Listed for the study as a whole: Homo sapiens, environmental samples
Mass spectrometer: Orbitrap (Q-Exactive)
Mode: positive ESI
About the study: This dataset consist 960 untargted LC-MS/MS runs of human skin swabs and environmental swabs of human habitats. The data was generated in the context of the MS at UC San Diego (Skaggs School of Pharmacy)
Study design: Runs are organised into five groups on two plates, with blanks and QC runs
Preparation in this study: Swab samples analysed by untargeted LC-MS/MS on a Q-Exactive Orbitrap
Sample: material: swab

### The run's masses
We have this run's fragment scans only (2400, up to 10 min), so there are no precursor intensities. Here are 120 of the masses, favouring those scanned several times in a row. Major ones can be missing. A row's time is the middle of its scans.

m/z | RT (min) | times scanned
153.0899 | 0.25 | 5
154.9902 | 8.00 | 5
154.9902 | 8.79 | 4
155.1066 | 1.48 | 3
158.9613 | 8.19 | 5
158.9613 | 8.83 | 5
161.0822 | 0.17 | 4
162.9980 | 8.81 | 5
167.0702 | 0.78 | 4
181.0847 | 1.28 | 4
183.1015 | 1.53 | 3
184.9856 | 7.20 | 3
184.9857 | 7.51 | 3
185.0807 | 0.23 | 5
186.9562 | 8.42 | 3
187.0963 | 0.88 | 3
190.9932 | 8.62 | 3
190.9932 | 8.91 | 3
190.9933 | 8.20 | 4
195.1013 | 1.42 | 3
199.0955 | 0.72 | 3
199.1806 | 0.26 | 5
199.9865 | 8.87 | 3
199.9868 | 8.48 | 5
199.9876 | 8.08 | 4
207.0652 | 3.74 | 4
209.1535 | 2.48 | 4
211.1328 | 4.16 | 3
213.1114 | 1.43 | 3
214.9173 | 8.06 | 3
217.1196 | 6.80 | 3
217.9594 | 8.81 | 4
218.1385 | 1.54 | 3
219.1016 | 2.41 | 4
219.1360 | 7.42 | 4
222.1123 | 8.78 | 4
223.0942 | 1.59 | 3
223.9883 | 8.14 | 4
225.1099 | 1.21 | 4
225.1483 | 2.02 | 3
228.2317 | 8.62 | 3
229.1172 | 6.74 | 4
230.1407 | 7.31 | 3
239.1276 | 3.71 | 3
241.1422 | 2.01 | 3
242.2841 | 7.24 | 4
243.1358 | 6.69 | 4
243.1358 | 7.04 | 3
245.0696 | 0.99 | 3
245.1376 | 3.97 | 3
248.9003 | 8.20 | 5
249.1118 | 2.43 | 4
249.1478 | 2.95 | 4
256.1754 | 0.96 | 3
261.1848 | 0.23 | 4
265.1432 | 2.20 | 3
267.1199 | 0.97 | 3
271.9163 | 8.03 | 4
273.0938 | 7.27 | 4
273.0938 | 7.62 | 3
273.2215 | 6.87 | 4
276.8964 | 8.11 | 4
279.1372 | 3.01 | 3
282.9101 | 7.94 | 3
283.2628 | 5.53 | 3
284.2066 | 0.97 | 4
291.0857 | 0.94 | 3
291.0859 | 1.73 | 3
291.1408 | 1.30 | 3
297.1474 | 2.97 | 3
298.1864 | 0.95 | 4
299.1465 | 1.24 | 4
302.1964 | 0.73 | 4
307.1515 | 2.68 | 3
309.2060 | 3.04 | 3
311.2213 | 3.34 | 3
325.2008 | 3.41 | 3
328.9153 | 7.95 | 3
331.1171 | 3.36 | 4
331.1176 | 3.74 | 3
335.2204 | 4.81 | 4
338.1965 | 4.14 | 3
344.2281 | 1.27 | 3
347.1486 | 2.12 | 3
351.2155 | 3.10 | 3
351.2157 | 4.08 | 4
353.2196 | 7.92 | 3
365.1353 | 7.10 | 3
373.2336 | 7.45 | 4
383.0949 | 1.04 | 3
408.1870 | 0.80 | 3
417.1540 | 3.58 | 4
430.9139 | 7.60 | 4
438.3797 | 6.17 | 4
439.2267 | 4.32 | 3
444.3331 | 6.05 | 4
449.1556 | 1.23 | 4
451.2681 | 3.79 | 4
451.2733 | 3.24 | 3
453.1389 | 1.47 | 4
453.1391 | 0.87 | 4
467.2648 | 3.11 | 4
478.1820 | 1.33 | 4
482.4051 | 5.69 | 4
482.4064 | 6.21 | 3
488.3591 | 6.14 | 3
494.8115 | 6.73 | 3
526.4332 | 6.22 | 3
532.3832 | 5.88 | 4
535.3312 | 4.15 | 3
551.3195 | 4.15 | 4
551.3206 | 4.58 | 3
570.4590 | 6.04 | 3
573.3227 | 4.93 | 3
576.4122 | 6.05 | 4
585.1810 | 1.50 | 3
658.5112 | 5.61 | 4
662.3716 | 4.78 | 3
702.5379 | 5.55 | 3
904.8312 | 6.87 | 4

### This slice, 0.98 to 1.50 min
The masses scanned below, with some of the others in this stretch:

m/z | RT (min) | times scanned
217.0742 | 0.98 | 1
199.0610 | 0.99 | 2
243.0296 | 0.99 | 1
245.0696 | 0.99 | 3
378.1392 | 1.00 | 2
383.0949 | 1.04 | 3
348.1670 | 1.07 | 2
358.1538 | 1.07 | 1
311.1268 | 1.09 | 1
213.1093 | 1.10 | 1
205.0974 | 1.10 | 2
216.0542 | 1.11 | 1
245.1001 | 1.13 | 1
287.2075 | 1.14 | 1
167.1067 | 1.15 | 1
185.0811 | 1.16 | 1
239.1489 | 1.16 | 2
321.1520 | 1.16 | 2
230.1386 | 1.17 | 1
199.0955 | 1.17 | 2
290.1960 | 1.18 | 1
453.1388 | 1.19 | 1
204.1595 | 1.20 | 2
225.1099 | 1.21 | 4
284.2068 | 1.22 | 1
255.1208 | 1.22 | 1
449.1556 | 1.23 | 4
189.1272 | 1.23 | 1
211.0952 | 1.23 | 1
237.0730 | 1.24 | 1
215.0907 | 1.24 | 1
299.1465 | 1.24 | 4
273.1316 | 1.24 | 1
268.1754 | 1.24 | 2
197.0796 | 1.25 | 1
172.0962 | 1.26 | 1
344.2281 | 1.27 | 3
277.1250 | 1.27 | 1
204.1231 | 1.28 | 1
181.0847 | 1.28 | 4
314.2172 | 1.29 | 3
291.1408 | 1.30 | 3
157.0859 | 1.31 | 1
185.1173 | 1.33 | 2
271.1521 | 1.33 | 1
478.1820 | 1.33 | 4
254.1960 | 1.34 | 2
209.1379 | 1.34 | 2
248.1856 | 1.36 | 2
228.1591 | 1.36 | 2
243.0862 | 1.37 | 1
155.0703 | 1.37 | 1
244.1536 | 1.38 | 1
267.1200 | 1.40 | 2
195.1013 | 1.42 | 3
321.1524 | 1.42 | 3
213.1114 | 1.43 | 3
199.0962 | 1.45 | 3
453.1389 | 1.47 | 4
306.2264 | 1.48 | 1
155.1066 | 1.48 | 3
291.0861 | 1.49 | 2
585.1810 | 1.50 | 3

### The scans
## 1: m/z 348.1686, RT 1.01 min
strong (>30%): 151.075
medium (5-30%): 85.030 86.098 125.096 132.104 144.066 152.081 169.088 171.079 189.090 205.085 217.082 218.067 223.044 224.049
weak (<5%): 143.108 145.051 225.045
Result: Low-mass fragments fit 144.066 C6H10NO3+.

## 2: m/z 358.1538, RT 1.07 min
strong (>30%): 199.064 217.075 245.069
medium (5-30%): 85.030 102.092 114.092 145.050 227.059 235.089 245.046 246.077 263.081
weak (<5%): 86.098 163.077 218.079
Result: Low-mass fragments fit 114.092 C6H12NO+, 102.092 C5H12NO+.

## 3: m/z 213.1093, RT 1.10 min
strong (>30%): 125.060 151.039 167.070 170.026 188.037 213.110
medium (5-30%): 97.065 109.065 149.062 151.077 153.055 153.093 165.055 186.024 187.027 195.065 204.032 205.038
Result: Ion formula probably C9H18NaO4+. Much of the strong signal is not assigned to this ion.

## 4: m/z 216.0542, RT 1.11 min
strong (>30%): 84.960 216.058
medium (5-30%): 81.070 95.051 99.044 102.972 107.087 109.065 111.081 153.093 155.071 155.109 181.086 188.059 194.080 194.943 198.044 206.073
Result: Neutral losses: H2O to 198.044, CO to 188.059. Low-mass fragments fit 155.071 C8H11O3+, 111.081 C7H11O+, 109.065 C7H9O+, 99.044 C5H7O2+, 81.070 C6H9+.

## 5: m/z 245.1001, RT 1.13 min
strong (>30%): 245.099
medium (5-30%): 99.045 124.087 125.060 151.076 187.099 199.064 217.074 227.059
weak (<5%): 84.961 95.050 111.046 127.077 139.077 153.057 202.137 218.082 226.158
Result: Ion formula probably C9H18NaO6+. This ion alone may not settle the call.

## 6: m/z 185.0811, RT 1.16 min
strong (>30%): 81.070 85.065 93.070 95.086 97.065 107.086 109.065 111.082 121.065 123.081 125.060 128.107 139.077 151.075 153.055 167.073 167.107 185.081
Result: Ion C9H13O4+, likely [M+H]+ of C9H12O4; structure open.
Peaks:
- 81.070: C6H9+ (C3H4O4 lost)
- 85.065: C5H9O+ (C4H4O3 lost)
- 93.070: C7H9+ (C2H4O4 lost)
- 95.086: C7H11+ (C2H2O4 lost)
- 97.065: C6H9O+ (C3H4O3 lost)
- 107.086: C8H11+ (CH2O4 lost)
- 109.065: C7H9O+ (C2H4O3 lost)
- 121.065: C8H9O+ (CH2O2 + H2O lost)
- 125.060: C7H9O2+ (C2H4O2 lost)
- 153.055: C8H9O3+ (CH4O lost)
- 185.081: C9H13O4+ precursor

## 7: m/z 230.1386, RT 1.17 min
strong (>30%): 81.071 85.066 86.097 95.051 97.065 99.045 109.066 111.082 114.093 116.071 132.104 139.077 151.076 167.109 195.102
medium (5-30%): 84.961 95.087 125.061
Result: Ion C11H20NO4+, likely [M+H]+ of C11H19NO4; structure open.

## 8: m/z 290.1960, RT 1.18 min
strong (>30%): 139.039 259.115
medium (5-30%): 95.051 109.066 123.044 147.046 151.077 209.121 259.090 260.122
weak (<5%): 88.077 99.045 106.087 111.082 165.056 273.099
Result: Ion formula probably C14H28NO5+. A better scan would help confirm this. Much of the strong signal is not assigned to this ion.

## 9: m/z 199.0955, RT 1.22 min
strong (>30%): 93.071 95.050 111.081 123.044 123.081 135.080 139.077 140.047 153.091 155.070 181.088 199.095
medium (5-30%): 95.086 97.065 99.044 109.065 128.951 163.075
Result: Neutral losses: 2 H2O to 163.075, CH2O2 to 153.091. Low-mass fragments fit 155.070 C8H11O3+, 123.044 C7H7O2+, 111.081 C7H11O+, 109.065 C7H9O+, 99.044 C5H7O2+, 97.065 C6H9O+, 95.086 C7H11+, 95.050 C6H7O+.

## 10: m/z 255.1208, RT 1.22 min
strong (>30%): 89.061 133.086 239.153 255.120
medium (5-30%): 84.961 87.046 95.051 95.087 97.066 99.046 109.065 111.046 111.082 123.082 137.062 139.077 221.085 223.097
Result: Low-mass fragments fit 133.086 C6H13O3+. Possible markers: 133.086 (polyethylene glycol unit).

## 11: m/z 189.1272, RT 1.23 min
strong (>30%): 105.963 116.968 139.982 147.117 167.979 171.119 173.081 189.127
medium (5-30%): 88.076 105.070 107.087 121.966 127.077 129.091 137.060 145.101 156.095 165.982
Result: Ion formula probably C13H17O+. A better scan would help confirm this. Much of the strong signal is not assigned to this ion.

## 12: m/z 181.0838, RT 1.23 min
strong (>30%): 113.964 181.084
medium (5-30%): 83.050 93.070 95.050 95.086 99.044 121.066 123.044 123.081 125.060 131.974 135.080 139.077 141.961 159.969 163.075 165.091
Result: Ion formula probably C8H14NaO3+. The call may need more than this one scan.

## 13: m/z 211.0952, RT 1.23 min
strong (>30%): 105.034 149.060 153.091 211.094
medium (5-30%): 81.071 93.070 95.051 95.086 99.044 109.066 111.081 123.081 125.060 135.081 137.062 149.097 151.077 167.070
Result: [M+H]+ of C11H14O4; best candidate, uncertain: 2-(2-Hydroxyethoxy)ethyl benzoate, O=C(OCCOCCO)c1ccccc1. Likely class: Benzene and substituted derivatives.
Peaks:
- 81.071: C6H9+ (C5H6O4 lost)
- 93.070: C7H9+ (C4H6O4 lost)
- 95.086: C7H11+ (C4H4O4 lost)
- 99.044: C5H7O2+ (C6H8O2 lost)
- 105.034: C7H5O+ (C4H10O3 lost)
- 111.081: C7H11O+ (C4H4O3 lost)
- 125.060: C7H9O2+ (C4H6O2 lost)
- 149.060: C9H9O2+ (C2H6O2 lost)
- 153.091: C9H13O2+ (C2H2O2 lost)
- 167.070: C9H11O3+ (C2H4O lost)
- 211.094: C11H15O4+ precursor
Structure candidates for C11H14O4 [M+H]+, most likely first:
- 2-(2-Hydroxyethoxy)ethyl benzoate, O=C(OCCOCCO)c1ccccc1 0.53
- other 0.47

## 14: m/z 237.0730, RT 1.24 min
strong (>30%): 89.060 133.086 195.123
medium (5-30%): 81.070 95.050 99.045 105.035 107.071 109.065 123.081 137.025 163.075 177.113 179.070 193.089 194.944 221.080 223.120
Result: Ion C10H14NaO5+, likely [M+Na]+ of C10H14O5; structure open. A better scan would help confirm this.
Peaks:
- 81.070: C6H9+ (C4H5NaO5 lost)
- 89.060: C4H9O2+ (C6H5NaO3 lost)
- 95.050: C6H7O+ (C4H7NaO4 lost)
- 99.045: C5H7O2+ (C5H7NaO3 lost)
- 107.071: C4H11O3+ (C6H3NaO2 lost)
- 109.065: C7H9O+ (C3H5NaO4 lost)
- 133.086: C6H13O3+ (C4HNaO2 lost)
- 163.075: C10H11O2+
- 179.070: C10H11O3+

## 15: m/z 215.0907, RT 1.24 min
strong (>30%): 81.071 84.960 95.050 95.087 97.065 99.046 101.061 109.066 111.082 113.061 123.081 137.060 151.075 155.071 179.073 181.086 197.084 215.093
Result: Comes out with scan 14, and the two masses fit one molecule, C10H14O5, as [M+Na]+ there and [M+H]+ here. The ion is then C10H15O5+.

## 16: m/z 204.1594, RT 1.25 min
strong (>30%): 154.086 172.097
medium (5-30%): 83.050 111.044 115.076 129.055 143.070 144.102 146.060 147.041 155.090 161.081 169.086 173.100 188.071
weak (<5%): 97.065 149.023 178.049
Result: Ion formula probably C10H22NO3+. A better scan would help confirm this. Much of the strong signal is not assigned to this ion.

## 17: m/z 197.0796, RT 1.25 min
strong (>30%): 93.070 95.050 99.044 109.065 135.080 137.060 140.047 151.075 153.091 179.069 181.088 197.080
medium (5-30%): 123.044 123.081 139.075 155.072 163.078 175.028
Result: Neutral losses: H2O to 179.069, CO2 to 153.091, CH2O2 to 151.075. Low-mass fragments fit 123.044 C7H7O2+, 109.065 C7H9O+, 99.044 C5H7O2+, 95.050 C6H7O+, 93.070 C7H9+.

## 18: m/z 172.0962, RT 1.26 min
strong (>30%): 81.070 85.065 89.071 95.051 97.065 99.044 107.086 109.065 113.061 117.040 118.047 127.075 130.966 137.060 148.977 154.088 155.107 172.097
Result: Ion formula probably C8H14NO3+. This ion alone may not settle the call.

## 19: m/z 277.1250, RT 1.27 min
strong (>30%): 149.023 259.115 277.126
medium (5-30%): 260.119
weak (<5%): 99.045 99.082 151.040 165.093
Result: Ion C10H22NaO7+, likely [M+Na]+ of C10H22O7; structure open. A better scan would help confirm this.
Peaks:
- 259.115: C10H20NaO6+ (H2O lost)
- 277.126: C10H22NaO7+ precursor

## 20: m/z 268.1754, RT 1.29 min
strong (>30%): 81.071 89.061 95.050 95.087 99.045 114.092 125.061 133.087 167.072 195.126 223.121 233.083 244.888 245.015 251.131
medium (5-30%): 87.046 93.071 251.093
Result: The ion is C11H26NO6+.

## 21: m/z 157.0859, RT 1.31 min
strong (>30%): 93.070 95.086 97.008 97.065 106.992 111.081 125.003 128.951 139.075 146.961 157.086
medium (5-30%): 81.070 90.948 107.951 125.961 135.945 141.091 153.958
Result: Ion C8H13O3+, likely [M+H]+ of C8H12O3; structure open. Much of the strong signal is not assigned to this ion.

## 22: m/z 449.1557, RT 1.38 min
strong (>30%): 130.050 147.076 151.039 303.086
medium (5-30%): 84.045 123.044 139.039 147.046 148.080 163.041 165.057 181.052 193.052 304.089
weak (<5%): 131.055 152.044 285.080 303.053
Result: Ion C21H25N2O9+, likely [M+H]+ of C21H24N2O9; structure open.
Peaks:
- 84.045: C4H6NO+
- 123.044: C7H7O2+
- 130.050: C5H8NO3+
- 139.039: C7H7O3+
- 147.076: C5H11N2O3+
- 151.039: C8H7O3+
- 303.086: C16H15O6+ (C5H10N2O3 lost)
Structure candidates for C21H24N2O9 [M+H]+, most likely first:
- NC(=O)CCC(NCc1c(O)cc(O)c2c1OC(c1ccc(O)c(O)c1)C(O)C2)C(=O)O (in silico) 0.15
- other 0.85

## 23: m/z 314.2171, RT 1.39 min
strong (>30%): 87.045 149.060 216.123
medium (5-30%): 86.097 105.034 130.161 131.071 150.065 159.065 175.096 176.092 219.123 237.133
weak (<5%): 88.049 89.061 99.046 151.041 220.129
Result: Ion formula probably C13H32NO7+. This ion alone may not settle the call.
Peaks:
- 86.097: C5H12N+
- 87.045: C4H7O2+
- 105.034: C7H5O+
- 131.071: C6H11O3+
- 149.060: C9H9O2+
- 159.065: C7H11O4+
- 216.123: C10H18NO4+
- 219.123: C10H19O5+
- 237.133: C10H21O6+

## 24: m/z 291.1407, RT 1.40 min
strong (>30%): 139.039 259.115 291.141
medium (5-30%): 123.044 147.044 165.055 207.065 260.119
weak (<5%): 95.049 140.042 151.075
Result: Neutral losses: CH4O to 259.115. Low-mass fragments fit 123.044 C7H7O2+. Ranked ion formulas (unconfirmed): C11H24NaO7+ 0.10.

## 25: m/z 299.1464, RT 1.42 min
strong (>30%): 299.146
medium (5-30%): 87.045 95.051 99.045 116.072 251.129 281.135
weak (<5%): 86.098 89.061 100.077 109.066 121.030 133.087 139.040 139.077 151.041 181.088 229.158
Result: Neutral losses: H2O to 281.135.

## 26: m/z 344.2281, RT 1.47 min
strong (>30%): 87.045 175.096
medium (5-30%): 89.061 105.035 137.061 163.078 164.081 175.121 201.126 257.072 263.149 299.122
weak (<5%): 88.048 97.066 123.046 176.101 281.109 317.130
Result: [M+NH4]+ of C14H30O8, probably heptaethylene glycol, OCCOCCOCCOCCOCCOCCOCCO. A better scan would help confirm this.
Peaks:
- 87.045: C4H7O2+
- 175.096: C8H15O4+
- 263.149: C12H23O6+
Structure candidates for C14H30O8 [M+NH4]+, most likely first:
- heptaethylene glycol, OCCOCCOCCOCCOCCOCCOCCO 0.72
- other 0.28

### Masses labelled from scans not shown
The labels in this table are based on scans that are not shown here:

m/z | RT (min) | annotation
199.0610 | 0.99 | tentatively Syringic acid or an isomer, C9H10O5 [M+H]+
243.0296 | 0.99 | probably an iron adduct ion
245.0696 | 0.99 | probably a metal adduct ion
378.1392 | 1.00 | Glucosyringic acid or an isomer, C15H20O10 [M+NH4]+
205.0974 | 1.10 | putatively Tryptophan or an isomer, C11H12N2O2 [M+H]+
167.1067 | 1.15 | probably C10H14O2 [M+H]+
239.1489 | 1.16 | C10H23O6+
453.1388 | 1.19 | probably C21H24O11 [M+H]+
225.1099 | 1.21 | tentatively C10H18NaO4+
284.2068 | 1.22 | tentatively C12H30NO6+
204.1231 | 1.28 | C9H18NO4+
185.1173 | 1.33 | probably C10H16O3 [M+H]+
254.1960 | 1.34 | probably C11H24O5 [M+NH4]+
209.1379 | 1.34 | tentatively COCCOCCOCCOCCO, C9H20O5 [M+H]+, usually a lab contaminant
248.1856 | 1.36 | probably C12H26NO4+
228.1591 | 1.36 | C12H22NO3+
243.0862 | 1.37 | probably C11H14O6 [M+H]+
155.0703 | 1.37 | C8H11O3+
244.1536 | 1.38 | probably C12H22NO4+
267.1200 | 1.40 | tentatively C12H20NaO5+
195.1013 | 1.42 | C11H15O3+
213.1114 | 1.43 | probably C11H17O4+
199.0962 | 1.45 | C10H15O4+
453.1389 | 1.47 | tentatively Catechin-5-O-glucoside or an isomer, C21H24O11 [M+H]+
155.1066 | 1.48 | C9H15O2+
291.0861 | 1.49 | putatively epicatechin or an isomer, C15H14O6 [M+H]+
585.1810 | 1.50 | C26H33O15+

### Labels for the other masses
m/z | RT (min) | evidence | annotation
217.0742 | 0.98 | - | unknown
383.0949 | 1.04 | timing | probably [M+Na]+ of the molecule that gives 378.1392 (Glucosyringic acid or an isomer)
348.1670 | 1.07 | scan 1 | unknown
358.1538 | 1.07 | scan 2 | unknown
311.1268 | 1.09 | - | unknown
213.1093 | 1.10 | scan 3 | tentatively C9H18NaO4+ (the spectrum may be mixed)
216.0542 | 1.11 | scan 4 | unknown
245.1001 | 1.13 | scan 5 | tentatively C9H18NaO6+
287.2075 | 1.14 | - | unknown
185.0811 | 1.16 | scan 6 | probably C9H12O4 [M+H]+
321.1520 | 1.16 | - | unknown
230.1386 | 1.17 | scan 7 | probably C11H19NO4 [M+H]+
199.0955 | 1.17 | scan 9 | unknown
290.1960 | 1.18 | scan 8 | tentatively C14H28NO5+ (the spectrum may be mixed)
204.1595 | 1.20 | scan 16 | tentatively C10H22NO3+ (the spectrum may be mixed)
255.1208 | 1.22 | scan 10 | unknown
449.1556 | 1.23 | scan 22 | probably C21H24N2O9 [M+H]+
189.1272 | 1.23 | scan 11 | tentatively C13H17O+ (the spectrum may be mixed)
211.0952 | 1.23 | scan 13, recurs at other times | tentatively 2-(2-Hydroxyethoxy)ethyl benzoate, C11H14O4 [M+H]+, usually a lab contaminant (perhaps background, or a peak's tail)
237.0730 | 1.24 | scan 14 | probably C10H14O5 [M+Na]+
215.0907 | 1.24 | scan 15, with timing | probably [M+H]+ of the molecule that gives 237.0730 (C10H14O5)
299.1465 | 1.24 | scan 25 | unknown
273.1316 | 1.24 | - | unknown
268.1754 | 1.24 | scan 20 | probably C11H26NO6+
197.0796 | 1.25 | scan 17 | unknown
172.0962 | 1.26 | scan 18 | tentatively C8H14NO3+
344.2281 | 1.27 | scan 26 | likely heptaethylene glycol, C14H30O8 [M+NH4]+, usually a lab contaminant
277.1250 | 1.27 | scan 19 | probably C10H22O7 [M+Na]+
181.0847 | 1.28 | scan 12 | tentatively C8H14NaO3+
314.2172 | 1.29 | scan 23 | tentatively C13H32NO7+
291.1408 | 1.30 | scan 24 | unknown
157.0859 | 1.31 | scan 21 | probably C8H12O3 [M+H]+ (the spectrum may be mixed)
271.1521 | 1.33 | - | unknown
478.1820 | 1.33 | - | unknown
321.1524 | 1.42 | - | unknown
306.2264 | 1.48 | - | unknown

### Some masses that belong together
- At 1.00 min, 2 masses probably come from one molecule, Glucosyringic acid or an isomer (C15H20O10): 378.1392 [M+NH4]+ and 383.0949 [M+Na]+.
- At 1.24 min, 2 masses probably come from one molecule, C10H14O5: 237.0730 [M+Na]+ and 215.0907 [M+H]+.